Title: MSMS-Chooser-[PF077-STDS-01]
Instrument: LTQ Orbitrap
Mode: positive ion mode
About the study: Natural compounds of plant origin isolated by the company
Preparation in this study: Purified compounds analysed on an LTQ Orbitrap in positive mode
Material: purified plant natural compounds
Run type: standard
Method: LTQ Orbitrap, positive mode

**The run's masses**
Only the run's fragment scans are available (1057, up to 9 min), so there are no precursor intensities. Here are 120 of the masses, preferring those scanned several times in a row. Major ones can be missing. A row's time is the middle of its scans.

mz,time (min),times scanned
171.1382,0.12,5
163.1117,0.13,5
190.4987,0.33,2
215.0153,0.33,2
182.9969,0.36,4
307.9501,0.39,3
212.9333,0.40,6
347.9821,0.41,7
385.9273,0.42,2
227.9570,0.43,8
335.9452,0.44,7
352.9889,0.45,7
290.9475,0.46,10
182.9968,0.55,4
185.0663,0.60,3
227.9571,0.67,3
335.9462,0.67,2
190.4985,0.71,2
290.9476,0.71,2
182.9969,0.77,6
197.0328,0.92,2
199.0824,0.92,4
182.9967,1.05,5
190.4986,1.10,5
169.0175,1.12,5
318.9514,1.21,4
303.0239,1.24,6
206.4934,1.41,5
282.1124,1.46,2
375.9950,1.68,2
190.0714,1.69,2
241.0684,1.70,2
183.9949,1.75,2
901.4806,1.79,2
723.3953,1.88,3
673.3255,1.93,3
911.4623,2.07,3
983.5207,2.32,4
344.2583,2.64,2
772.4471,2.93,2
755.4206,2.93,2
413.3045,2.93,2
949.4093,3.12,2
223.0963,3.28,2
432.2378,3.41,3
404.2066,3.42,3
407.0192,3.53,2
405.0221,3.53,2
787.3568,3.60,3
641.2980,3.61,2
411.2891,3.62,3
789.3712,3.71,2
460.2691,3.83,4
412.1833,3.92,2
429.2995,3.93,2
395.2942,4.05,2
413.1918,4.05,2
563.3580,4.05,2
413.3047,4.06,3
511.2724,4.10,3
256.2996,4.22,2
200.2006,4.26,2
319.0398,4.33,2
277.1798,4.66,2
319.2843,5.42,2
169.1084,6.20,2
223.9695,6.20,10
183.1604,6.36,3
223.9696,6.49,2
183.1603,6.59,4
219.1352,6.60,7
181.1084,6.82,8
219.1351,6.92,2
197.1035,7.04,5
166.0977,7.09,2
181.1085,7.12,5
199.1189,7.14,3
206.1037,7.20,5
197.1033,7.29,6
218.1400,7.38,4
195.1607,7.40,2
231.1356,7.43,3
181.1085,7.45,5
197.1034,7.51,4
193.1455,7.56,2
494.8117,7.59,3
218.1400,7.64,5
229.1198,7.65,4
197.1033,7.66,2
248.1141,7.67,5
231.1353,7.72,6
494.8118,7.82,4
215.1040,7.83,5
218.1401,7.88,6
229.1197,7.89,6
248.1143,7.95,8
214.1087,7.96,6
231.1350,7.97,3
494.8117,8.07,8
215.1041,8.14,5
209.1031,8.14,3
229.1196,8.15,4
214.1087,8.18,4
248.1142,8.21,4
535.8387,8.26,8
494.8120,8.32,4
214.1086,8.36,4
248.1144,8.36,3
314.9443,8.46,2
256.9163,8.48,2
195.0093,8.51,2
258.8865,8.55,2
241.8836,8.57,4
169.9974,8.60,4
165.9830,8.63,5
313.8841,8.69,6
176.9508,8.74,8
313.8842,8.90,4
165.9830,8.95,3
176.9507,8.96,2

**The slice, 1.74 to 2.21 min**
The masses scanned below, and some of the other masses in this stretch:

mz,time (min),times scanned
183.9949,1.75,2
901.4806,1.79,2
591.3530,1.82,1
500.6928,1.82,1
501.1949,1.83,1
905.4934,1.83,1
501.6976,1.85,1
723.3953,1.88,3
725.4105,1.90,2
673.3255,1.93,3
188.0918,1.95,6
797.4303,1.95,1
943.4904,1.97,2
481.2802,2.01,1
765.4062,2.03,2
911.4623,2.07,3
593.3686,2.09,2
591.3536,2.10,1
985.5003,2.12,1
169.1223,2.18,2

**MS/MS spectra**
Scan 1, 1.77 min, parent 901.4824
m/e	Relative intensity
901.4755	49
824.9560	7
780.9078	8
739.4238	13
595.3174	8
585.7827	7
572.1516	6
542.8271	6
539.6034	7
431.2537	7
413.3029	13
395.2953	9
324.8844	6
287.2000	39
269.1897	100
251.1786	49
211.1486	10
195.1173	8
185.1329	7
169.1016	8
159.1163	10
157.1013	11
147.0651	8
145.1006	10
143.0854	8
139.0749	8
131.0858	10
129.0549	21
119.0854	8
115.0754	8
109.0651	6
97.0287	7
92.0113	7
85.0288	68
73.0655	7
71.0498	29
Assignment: C45H73O18+; most likely C45H72O18 as [M+H]+. No structure assigned. Estimated probability 0.91.
Assigned peaks: 901.4755: C45H73O18+ (precursor) | 739.4238: C39H63O13+ | 595.3174: C24H51O16+ | 413.3029: C27H41O3+ | 395.2953: C27H39O2+ | 287.2000: C19H27O2+ | 269.1897: C19H25O+ | 251.1786: C19H23+ | 211.1486: C16H19+ | 195.1173: C15H15+ | 185.1329: C14H17+ | 169.1016: C13H13+ | 159.1163: C12H15+ | 157.1013: C12H13+ | 147.0651: C6H11O4+ | 145.1006: C11H13+ | 143.0854: C11H11+ | 139.0749: C8H11O2+ | 131.0858: C10H11+ | 129.0549: C6H9O3+ | 119.0854: C9H11+ | 115.0754: C6H11O2+ | 109.0651: C7H9O+ | 97.0287: C5H5O2+ | 85.0288: C4H5O2+ | 73.0655: C4H9O+ | 71.0498: C4H7O+
Candidates for C45H72O18 [M+H]+, with the chance of each: 0.06 CC(CCC1(O)OC2CC3C4=CC=C5CC(OC6OC(CO)C(O)C(O)C6OC6OC(C)C(O)C(O)C6O)CCC5(C)C4CCC3(C)C2C1C)COC1OC(CO)C(O)C(O)C1O | 0.06 CC1CCC2(OC1)OC1CC3C4CC=C5CC(OC6OC(CO)C(O)C(OC7OC(CO)C(O)C(O)C7O)C6OC6OC(C)C(O)C(O)C6O)CC(O)C5(C)C4CCC3(C)C1C2C | 0.88 not listed

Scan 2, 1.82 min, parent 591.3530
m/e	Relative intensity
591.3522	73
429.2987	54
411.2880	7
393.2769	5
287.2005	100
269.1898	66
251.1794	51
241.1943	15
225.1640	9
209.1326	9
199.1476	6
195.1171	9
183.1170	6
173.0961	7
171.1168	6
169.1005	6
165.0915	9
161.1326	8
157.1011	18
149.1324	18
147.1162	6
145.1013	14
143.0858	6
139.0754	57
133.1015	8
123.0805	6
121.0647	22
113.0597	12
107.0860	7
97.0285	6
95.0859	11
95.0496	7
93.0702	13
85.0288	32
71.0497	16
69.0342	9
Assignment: The ion is C33H51O9+. Estimated probability 1.00. Likely class: Steroids and steroid derivatives.
Assigned peaks: 591.3522: C33H51O9+ (precursor) | 429.2987: C27H41O4+ | 411.2880: C27H39O3+ | 393.2769: C27H37O2+ | 287.2005: C19H27O2+ | 269.1898: C19H25O+ | 251.1794: C19H23+ | 241.1943: C18H25+ | 225.1640: C17H21+ | 209.1326: C16H17+ | 199.1476: C15H19+ | 195.1171: C15H15+ | 183.1170: C14H15+ | 173.0961: C12H13O+ | 171.1168: C13H15+ | 169.1005: C13H13+ | 165.0915: C10H13O2+ | 161.1326: C12H17+ | 157.1011: C12H13+ | 149.1324: C11H17+ | 147.1162: C11H15+ | 145.1013: C11H13+ | 143.0858: C11H11+ | 139.0754: C8H11O2+ | 133.1015: C10H13+ | 123.0805: C8H11O+ | 121.0647: C8H9O+ | 113.0597: C6H9O2+ | 107.0860: C8H11+ | 97.0285: C5H5O2+ | 95.0859: C7H11+ | 95.0496: C6H7O+ | 93.0702: C7H9+ | 85.0288: C4H5O2+ | 71.0497: C4H7O+ | 69.0342: C4H5O+

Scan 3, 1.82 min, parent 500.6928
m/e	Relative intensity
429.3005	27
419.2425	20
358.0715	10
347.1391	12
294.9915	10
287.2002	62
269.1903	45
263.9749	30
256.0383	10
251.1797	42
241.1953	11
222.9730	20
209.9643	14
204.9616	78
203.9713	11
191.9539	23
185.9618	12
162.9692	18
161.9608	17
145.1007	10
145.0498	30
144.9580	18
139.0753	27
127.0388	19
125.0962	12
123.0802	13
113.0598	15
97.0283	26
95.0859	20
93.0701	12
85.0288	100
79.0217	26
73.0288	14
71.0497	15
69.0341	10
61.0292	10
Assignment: Low-mass fragments fit 95.0859 C7H11+, 93.0701 C7H9+, 85.0288 C4H5O2+, 73.0288 C3H5O2+, 61.0292 C2H5O2+. No formula scored well. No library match.

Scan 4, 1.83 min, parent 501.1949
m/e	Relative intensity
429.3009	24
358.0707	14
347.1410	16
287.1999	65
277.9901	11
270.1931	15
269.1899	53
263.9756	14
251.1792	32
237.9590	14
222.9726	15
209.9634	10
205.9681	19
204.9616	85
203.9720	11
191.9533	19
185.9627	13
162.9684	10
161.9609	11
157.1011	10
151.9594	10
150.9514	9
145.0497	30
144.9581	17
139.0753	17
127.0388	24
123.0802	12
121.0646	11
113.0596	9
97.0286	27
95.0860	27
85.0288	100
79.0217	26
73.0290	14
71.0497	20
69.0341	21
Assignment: Low-mass fragments fit 157.1011 C12H13+, 95.0860 C7H11+, 85.0288 C4H5O2+, 73.0290 C3H5O2+. No formula scored well. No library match.

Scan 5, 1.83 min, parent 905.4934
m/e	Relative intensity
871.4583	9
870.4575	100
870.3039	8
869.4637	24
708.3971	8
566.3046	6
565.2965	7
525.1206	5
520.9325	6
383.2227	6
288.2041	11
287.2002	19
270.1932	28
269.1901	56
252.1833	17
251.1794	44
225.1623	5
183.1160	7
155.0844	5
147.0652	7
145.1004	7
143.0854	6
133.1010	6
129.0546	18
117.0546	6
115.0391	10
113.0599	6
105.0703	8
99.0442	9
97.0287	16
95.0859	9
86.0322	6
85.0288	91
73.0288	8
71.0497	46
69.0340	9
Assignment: Precursor loses H2O + NH3 to 870.4575. Low-mass fragments fit 143.0854 C11H11+, 133.1010 C10H13+, 117.0546 C5H9O3+, 115.0391 C5H7O3+, 105.0703 C8H9+, 95.0859 C7H11+, 85.0288 C4H5O2+, 73.0288 C3H5O2+. No formula scored well. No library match.

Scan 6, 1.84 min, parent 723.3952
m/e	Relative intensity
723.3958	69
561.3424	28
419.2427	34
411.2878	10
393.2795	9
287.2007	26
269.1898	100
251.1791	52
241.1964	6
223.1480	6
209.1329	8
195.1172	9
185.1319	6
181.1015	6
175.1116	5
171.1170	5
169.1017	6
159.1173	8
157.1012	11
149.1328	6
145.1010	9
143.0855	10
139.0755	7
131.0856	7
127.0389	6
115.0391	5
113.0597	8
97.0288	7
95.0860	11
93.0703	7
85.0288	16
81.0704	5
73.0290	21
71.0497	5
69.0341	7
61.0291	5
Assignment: C38H59O13+; most likely C38H58O13 as [M+H]+. No structure assigned. Estimated probability 0.80.
Assigned peaks: 723.3958: C38H59O13+ (precursor) | 561.3424: C32H49O8+ | 419.2427: C24H35O6+ | 411.2878: C27H39O3+ | 393.2795: C27H37O2+ | 287.2007: C19H27O2+ | 269.1898: C19H25O+ | 251.1791: C19H23+ | 241.1964: C18H25+ | 223.1480: C17H19+ | 209.1329: C16H17+ | 195.1172: C15H15+ | 185.1319: C14H17+ | 181.1015: C14H13+ | 175.1116: C12H15O+ | 171.1170: C13H15+ | 169.1017: C13H13+ | 159.1173: C12H15+ | 157.1012: C12H13+ | 149.1328: C11H17+ | 145.1010: C11H13+ | 143.0855: C11H11+ | 139.0755: C8H11O2+ | 131.0856: C10H11+ | 127.0389: C6H7O3+ | 115.0391: C5H7O3+ | 113.0597: C6H9O2+ | 97.0288: C5H5O2+ | 95.0860: C7H11+ | 93.0703: C7H9+ | 85.0288: C4H5O2+ | 81.0704: C6H9+ | 73.0290: C3H5O2+ | 71.0497: C4H7O+ | 69.0341: C4H5O+ | 61.0291: C2H5O2+

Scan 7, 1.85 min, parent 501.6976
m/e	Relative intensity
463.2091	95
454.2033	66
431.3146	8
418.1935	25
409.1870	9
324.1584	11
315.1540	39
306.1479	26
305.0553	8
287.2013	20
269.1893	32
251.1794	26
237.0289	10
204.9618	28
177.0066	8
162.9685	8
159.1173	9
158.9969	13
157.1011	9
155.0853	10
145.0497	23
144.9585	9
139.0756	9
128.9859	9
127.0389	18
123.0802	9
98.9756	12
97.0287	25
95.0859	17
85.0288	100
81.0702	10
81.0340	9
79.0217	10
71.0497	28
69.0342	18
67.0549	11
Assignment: Low-mass fragments fit 159.1173 C12H15+, 157.1011 C12H13+, 155.0853 C12H11+, 95.0859 C7H11+, 85.0288 C4H5O2+, 81.0702 C6H9+, 67.0549 C5H7+. No formula scored well. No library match.

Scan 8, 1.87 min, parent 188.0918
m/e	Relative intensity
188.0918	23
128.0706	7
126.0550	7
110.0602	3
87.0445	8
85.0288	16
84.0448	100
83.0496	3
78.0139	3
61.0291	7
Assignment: The ion is C8H14NO4+. Estimated probability 1.00.
Assigned peaks: 188.0918: C8H14NO4+ (precursor) | 128.0706: C6H10NO2+ (loss of C2H4O2) | 126.0550: C6H8NO2+ (loss of C2H6O2) | 87.0445: C4H7O2+ | 85.0288: C4H5O2+ | 84.0448: C4H6NO+ | 61.0291: C2H5O2+
Candidates for C8H15NO5 [M+H-H2O]+, with the chance of each: 0.44 2-(Acetylamino)-2,6-Dideoxy-Alpha-Galactopyranose, CC(=O)NC1C(O)OC(C)C(O)C1O | 0.05 N-(3,4,5-trihydroxy-6-methyloxan-2-yl)acetamide, CC(=O)NC1OC(C)C(O)C(O)C1O | 0.51 not listed

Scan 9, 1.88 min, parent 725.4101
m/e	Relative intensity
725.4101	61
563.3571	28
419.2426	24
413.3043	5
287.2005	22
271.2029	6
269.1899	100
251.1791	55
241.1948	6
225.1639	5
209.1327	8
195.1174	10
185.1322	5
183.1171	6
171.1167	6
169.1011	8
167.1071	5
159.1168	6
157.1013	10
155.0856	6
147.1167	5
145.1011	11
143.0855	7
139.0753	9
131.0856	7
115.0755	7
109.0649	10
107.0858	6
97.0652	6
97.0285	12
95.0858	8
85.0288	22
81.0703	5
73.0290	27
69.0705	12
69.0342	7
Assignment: [M+H]+ of C38H60O13; a weak lead is CC1CCC2(OC1)OC1CC3C4CC=C5CC(O)CC(OC6OCC(O)C(O)C6OC6OC(CO)C(O)C(O)C6O)C5(C)C4CCC3(C)C1C2C or something close to it. Estimated probability 0.50.
Assigned peaks: 725.4101: C38H61O13+ (precursor) | 563.3571: C32H51O8+ | 419.2426: C24H35O6+ | 413.3043: C27H41O3+ | 287.2005: C19H27O2+ | 269.1899: C19H25O+ | 251.1791: C19H23+ | 241.1948: C18H25+ | 225.1639: C17H21+ | 209.1327: C16H17+ | 195.1174: C15H15+ | 185.1322: C14H17+ | 183.1171: C14H15+ | 171.1167: C13H15+ | 169.1011: C13H13+ | 167.1071: C10H15O2+ | 159.1168: C12H15+ | 157.1013: C12H13+ | 155.0856: C12H11+ | 147.1167: C11H15+ | 145.1011: C11H13+ | 143.0855: C11H11+ | 139.0753: C8H11O2+ | 131.0856: C10H11+ | 115.0755: C6H11O2+ | 109.0649: C7H9O+ | 107.0858: C8H11+ | 97.0652: C6H9O+ | 97.0285: C5H5O2+ | 95.0858: C7H11+ | 85.0288: C4H5O2+ | 81.0703: C6H9+ | 73.0290: C3H5O2+ | 69.0705: C5H9+ | 69.0342: C4H5O+

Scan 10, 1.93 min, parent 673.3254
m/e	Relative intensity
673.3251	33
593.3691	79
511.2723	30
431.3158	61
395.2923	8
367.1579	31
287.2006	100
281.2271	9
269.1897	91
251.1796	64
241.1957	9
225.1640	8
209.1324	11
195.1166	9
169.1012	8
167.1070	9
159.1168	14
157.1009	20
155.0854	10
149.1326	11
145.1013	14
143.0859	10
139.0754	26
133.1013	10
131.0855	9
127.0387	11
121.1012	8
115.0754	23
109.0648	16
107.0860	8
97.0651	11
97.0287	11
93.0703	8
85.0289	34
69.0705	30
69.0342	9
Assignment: C33H53O12S+; most likely C33H52O12S as [M+H]+. No structure assigned. Estimated probability 0.82.
Assigned peaks: 673.3251: C33H53O12S+ (precursor) | 593.3691: C33H53O9+ (loss of SO3) | 511.2723: C27H43O7S+ | 395.2923: C27H39O2+ | 287.2006: C19H27O2+ | 269.1897: C19H25O+ | 251.1796: C19H23+ | 241.1957: C18H25+ | 225.1640: C17H21+ | 209.1324: C16H17+ | 195.1166: C15H15+ | 169.1012: C13H13+ | 167.1070: C10H15O2+ | 159.1168: C12H15+ | 157.1009: C12H13+ | 155.0854: C12H11+ | 149.1326: C11H17+ | 145.1013: C11H13+ | 143.0859: C11H11+ | 139.0754: C8H11O2+ | 133.1013: C10H13+ | 131.0855: C10H11+ | 127.0387: C6H7O3+ | 121.1012: C9H13+ | 115.0754: C6H11O2+ | 109.0648: C7H9O+ | 107.0860: C8H11+ | 97.0651: C6H9O+ | 97.0287: C5H5O2+ | 93.0703: C7H9+ | 85.0289: C4H5O2+ | 69.0705: C5H9+ | 69.0342: C4H5O+

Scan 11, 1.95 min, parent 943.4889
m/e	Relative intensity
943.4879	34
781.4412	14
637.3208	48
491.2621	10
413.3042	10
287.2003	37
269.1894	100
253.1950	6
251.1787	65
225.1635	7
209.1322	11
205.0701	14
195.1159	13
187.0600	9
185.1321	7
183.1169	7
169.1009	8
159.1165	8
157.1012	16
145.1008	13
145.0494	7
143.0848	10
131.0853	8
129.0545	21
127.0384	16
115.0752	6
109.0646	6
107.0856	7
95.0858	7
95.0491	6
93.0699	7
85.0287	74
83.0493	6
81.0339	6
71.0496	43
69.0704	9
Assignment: C47H75O19+; most likely C47H74O19 as [M+H]+. No structure assigned. Estimated probability 0.93. Likely class: Steroids and steroid derivatives.
Assigned peaks: 943.4879: C47H75O19+ (precursor) | 637.3208: C33H49O12+ | 413.3042: C27H41O3+ | 287.2003: C19H27O2+ | 269.1894: C19H25O+ | 253.1950: C19H25+ | 251.1787: C19H23+ | 225.1635: C17H21+ | 209.1322: C16H17+ | 205.0701: C8H13O6+ | 195.1159: C15H15+ | 187.0600: C8H11O5+ | 185.1321: C14H17+ | 183.1169: C14H15+ | 169.1009: C13H13+ | 159.1165: C12H15+ | 157.1012: C12H13+ | 145.1008: C11H13+ | 145.0494: C6H9O4+ | 143.0848: C11H11+ | 131.0853: C10H11+ | 129.0545: C6H9O3+ | 127.0384: C6H7O3+ | 115.0752: C6H11O2+ | 109.0646: C7H9O+ | 107.0856: C8H11+ | 95.0858: C7H11+ | 95.0491: C6H7O+ | 93.0699: C7H9+ | 85.0287: C4H5O2+ | 83.0493: C5H7O+ | 81.0339: C5H5O+ | 71.0496: C4H7O+ | 69.0704: C5H9+

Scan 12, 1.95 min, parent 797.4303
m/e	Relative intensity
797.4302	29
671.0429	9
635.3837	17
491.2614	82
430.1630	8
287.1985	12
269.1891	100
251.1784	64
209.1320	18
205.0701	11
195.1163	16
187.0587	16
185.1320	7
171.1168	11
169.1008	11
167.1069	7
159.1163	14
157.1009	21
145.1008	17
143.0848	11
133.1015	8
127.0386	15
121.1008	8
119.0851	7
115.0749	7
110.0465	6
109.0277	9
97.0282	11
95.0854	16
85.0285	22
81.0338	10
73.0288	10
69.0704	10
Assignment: C41H65O15+; most likely C41H64O15 as [M+H]+. No structure assigned. Estimated probability 0.76. Likely class: Steroids and steroid derivatives.
Assigned peaks: 797.4302: C41H65O15+ (precursor) | 491.2614: C27H39O8+ | 287.1985: C19H27O2+ | 269.1891: C19H25O+ | 251.1784: C19H23+ | 209.1320: C16H17+ | 205.0701: C8H13O6+ | 195.1163: C15H15+ | 187.0587: C8H11O5+ | 185.1320: C14H17+ | 171.1168: C13H15+ | 169.1008: C13H13+ | 167.1069: C10H15O2+ | 159.1163: C12H15+ | 157.1009: C12H13+ | 145.1008: C11H13+ | 143.0848: C11H11+ | 133.1015: C10H13+ | 127.0386: C6H7O3+ | 121.1008: C9H13+ | 119.0851: C9H11+ | 115.0749: C6H11O2+ | 109.0277: C6H5O2+ | 97.0282: C5H5O2+ | 95.0854: C7H11+ | 85.0285: C4H5O2+ | 81.0338: C5H5O+ | 73.0288: C3H5O2+ | 69.0704: C5H9+

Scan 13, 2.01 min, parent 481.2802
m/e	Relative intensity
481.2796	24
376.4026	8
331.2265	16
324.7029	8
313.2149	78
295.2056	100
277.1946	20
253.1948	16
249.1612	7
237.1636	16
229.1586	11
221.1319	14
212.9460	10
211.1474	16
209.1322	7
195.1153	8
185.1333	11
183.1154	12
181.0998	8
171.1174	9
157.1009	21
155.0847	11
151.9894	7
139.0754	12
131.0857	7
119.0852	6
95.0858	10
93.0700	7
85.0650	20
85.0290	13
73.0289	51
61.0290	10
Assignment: Low-mass fragments fit 171.1174 C13H15+, 131.0857 C10H11+, 95.0858 C7H11+, 93.0700 C7H9+, 85.0290 C4H5O2+, 73.0289 C3H5O2+, 61.0290 C2H5O2+. No formula scored well. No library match.

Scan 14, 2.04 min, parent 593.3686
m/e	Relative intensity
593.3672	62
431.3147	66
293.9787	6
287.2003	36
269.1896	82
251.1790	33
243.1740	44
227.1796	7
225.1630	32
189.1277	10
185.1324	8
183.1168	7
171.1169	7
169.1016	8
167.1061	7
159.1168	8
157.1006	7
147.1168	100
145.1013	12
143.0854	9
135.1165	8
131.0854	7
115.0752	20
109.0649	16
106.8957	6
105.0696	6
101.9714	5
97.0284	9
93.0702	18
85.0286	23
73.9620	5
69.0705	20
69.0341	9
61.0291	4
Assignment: C33H53O9+; most likely C33H52O9 as [M+H]+. No structure assigned. Estimated probability 0.89.
Assigned peaks: 593.3672: C33H53O9+ (precursor) | 431.3147: C27H43O4+ | 287.2003: C19H27O2+ | 269.1896: C19H25O+ | 251.1790: C19H23+ | 243.1740: C17H23O+ | 227.1796: C17H23+ | 225.1630: C17H21+ | 189.1277: C13H17O+ | 185.1324: C14H17+ | 183.1168: C14H15+ | 171.1169: C13H15+ | 169.1016: C13H13+ | 167.1061: C10H15O2+ | 159.1168: C12H15+ | 157.1006: C12H13+ | 147.1168: C11H15+ | 145.1013: C11H13+ | 143.0854: C11H11+ | 135.1165: C10H15+ | 131.0854: C10H11+ | 115.0752: C6H11O2+ | 109.0649: C7H9O+ | 105.0696: C8H9+ | 97.0284: C5H5O2+ | 93.0702: C7H9+ | 85.0286: C4H5O2+ | 69.0705: C5H9+ | 69.0341: C4H5O+ | 61.0291: C2H5O2+

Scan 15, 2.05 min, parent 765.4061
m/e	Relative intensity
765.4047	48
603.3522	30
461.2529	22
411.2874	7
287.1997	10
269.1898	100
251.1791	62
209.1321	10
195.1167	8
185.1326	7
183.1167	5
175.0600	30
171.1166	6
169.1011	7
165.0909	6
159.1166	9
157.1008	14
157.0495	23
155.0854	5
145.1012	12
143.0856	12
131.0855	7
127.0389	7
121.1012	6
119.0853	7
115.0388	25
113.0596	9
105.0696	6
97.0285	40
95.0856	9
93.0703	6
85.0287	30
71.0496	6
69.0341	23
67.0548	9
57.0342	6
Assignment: C40H61O14+; most likely C40H60O14 as [M+H]+. No structure assigned. Estimated probability 0.84. Likely class: Steroids and steroid derivatives.
Assigned peaks: 765.4047: C40H61O14+ (precursor) | 603.3522: C34H51O9+ | 461.2529: C26H37O7+ | 411.2874: C27H39O3+ | 287.1997: C19H27O2+ | 269.1898: C19H25O+ | 251.1791: C19H23+ | 209.1321: C16H17+ | 195.1167: C15H15+ | 185.1326: C14H17+ | 183.1167: C14H15+ | 175.0600: C7H11O5+ | 171.1166: C13H15+ | 169.1011: C13H13+ | 165.0909: C10H13O2+ | 159.1166: C12H15+ | 157.1008: C12H13+ | 157.0495: C7H9O4+ | 155.0854: C12H11+ | 145.1012: C11H13+ | 143.0856: C11H11+ | 131.0855: C10H11+ | 127.0389: C6H7O3+ | 121.1012: C9H13+ | 119.0853: C9H11+ | 115.0388: C5H7O3+ | 113.0596: C6H9O2+ | 105.0696: C8H9+ | 97.0285: C5H5O2+ | 95.0856: C7H11+ | 93.0703: C7H9+ | 85.0287: C4H5O2+ | 71.0496: C4H7O+ | 69.0341: C4H5O+ | 67.0548: C5H7+ | 57.0342: C3H5O+

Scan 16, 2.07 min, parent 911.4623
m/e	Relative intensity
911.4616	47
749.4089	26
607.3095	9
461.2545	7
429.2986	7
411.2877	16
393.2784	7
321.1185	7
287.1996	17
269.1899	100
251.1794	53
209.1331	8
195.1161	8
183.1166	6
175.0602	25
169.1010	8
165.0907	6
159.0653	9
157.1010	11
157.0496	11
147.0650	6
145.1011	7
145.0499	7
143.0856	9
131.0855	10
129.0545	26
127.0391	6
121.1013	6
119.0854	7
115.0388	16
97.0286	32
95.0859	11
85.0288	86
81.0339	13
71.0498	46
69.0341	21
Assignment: C46H71O18+; most likely C46H70O18 as [M+H]+. No structure assigned. Estimated probability 0.72.
Assigned peaks: 911.4616: C46H71O18+ (precursor) | 749.4089: C40H61O13+ | 607.3095: C32H47O11+ | 461.2545: C26H37O7+ | 429.2986: C27H41O4+ | 411.2877: C27H39O3+ | 393.2784: C27H37O2+ | 321.1185: C13H21O9+ | 287.1996: C19H27O2+ | 269.1899: C19H25O+ | 251.1794: C19H23+ | 209.1331: C16H17+ | 195.1161: C15H15+ | 183.1166: C14H15+ | 175.0602: C7H11O5+ | 169.1010: C13H13+ | 165.0907: C10H13O2+ | 159.0653: C7H11O4+ | 157.1010: C12H13+ | 157.0496: C7H9O4+ | 147.0650: C6H11O4+ | 145.1011: C11H13+ | 145.0499: C6H9O4+ | 143.0856: C11H11+ | 131.0855: C10H11+ | 129.0545: C6H9O3+ | 127.0391: C6H7O3+ | 121.1013: C9H13+ | 119.0854: C9H11+ | 115.0388: C5H7O3+ | 97.0286: C5H5O2+ | 95.0859: C7H11+ | 85.0288: C4H5O2+ | 81.0339: C5H5O+ | 71.0498: C4H7O+ | 69.0341: C4H5O+

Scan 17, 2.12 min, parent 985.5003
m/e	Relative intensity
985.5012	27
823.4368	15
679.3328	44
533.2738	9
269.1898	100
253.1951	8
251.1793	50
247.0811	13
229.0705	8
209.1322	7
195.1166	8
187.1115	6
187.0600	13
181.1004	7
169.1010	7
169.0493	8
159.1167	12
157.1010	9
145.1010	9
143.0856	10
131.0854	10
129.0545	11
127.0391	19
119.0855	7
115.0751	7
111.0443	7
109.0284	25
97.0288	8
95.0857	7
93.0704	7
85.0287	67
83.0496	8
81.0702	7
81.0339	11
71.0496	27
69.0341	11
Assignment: C49H77O20+; most likely C49H76O20 as [M+H]+. No structure assigned. Estimated probability 0.83.
Assigned peaks: 985.5012: C49H77O20+ (precursor) | 823.4368: C39H67O18+ | 269.1898: C19H25O+ | 253.1951: C19H25+ | 251.1793: C19H23+ | 247.0811: C10H15O7+ | 229.0705: C10H13O6+ | 209.1322: C16H17+ | 195.1166: C15H15+ | 187.1115: C13H15O+ | 187.0600: C8H11O5+ | 181.1004: C14H13+ | 169.1010: C13H13+ | 169.0493: C8H9O4+ | 159.1167: C12H15+ | 157.1010: C12H13+ | 145.1010: C11H13+ | 143.0856: C11H11+ | 131.0854: C10H11+ | 129.0545: C6H9O3+ | 127.0391: C6H7O3+ | 119.0855: C9H11+ | 115.0751: C6H11O2+ | 111.0443: C6H7O2+ | 109.0284: C6H5O2+ | 97.0288: C5H5O2+ | 95.0857: C7H11+ | 93.0704: C7H9+ | 85.0287: C4H5O2+ | 83.0496: C5H7O+ | 81.0702: C6H9+ | 81.0339: C5H5O+ | 71.0496: C4H7O+ | 69.0341: C4H5O+

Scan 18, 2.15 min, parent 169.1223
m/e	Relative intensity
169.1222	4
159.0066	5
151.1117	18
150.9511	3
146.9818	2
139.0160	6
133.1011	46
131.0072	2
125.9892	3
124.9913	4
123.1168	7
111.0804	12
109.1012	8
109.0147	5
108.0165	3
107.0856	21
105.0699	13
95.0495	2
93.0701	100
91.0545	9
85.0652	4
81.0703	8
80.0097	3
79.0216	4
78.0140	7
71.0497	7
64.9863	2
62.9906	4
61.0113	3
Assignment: C10H17O2+; most likely C10H16O2 as [M+H]+. No structure assigned. Estimated probability 0.83.
Assigned peaks: 169.1222: C10H17O2+ (precursor) | 151.1117: C10H15O+ (loss of H2O) | 133.1011: C10H13+ (loss of 2 H2O) | 123.1168: C9H15+ (loss of CH2O2) | 111.0804: C7H11O+ (loss of C3H6O) | 109.1012: C8H13+ (loss of C2H4O2) | 107.0856: C8H11+ (loss of C2H6O2) | 105.0699: C8H9+ | 93.0701: C7H9+ (loss of C3H8O2) | 91.0545: C7H7+ | 81.0703: C6H9+ (loss of C4H8O2) | 71.0497: C4H7O+ (loss of C6H10O)

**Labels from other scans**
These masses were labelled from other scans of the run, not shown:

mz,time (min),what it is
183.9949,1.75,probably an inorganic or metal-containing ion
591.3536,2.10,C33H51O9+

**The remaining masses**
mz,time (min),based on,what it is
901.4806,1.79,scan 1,probably C45H72O18 [M+H]+
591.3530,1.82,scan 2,C33H51O9+
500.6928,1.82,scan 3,unknown
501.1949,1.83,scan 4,unknown
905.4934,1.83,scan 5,unknown
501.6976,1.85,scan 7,unknown
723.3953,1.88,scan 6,probably C38H58O13 [M+H]+
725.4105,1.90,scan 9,"tentatively CC1CCC2(OC1)OC1CC3C4CC=C5CC(O)CC(OC6OCC(O)C(O)C6OC6OC(CO)C(O)C(O)C6O)C5(C)C4CCC3(C)C1C2C or an isomer, C38H60O13 [M+H]+"
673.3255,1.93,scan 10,probably C33H52O12S [M+H]+
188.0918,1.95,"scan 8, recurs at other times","C8H14NO4+ (perhaps background, or a peak's tail)"
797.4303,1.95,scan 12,probably C41H64O15 [M+H]+
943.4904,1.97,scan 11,probably C47H74O19 [M+H]+
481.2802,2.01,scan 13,unknown
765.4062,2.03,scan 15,probably C40H60O14 [M+H]+
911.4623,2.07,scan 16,probably C46H70O18 [M+H]+
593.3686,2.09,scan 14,probably C33H52O9 [M+H]+
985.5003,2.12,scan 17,probably C49H76O20 [M+H]+
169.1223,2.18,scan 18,probably C10H16O2 [M+H]+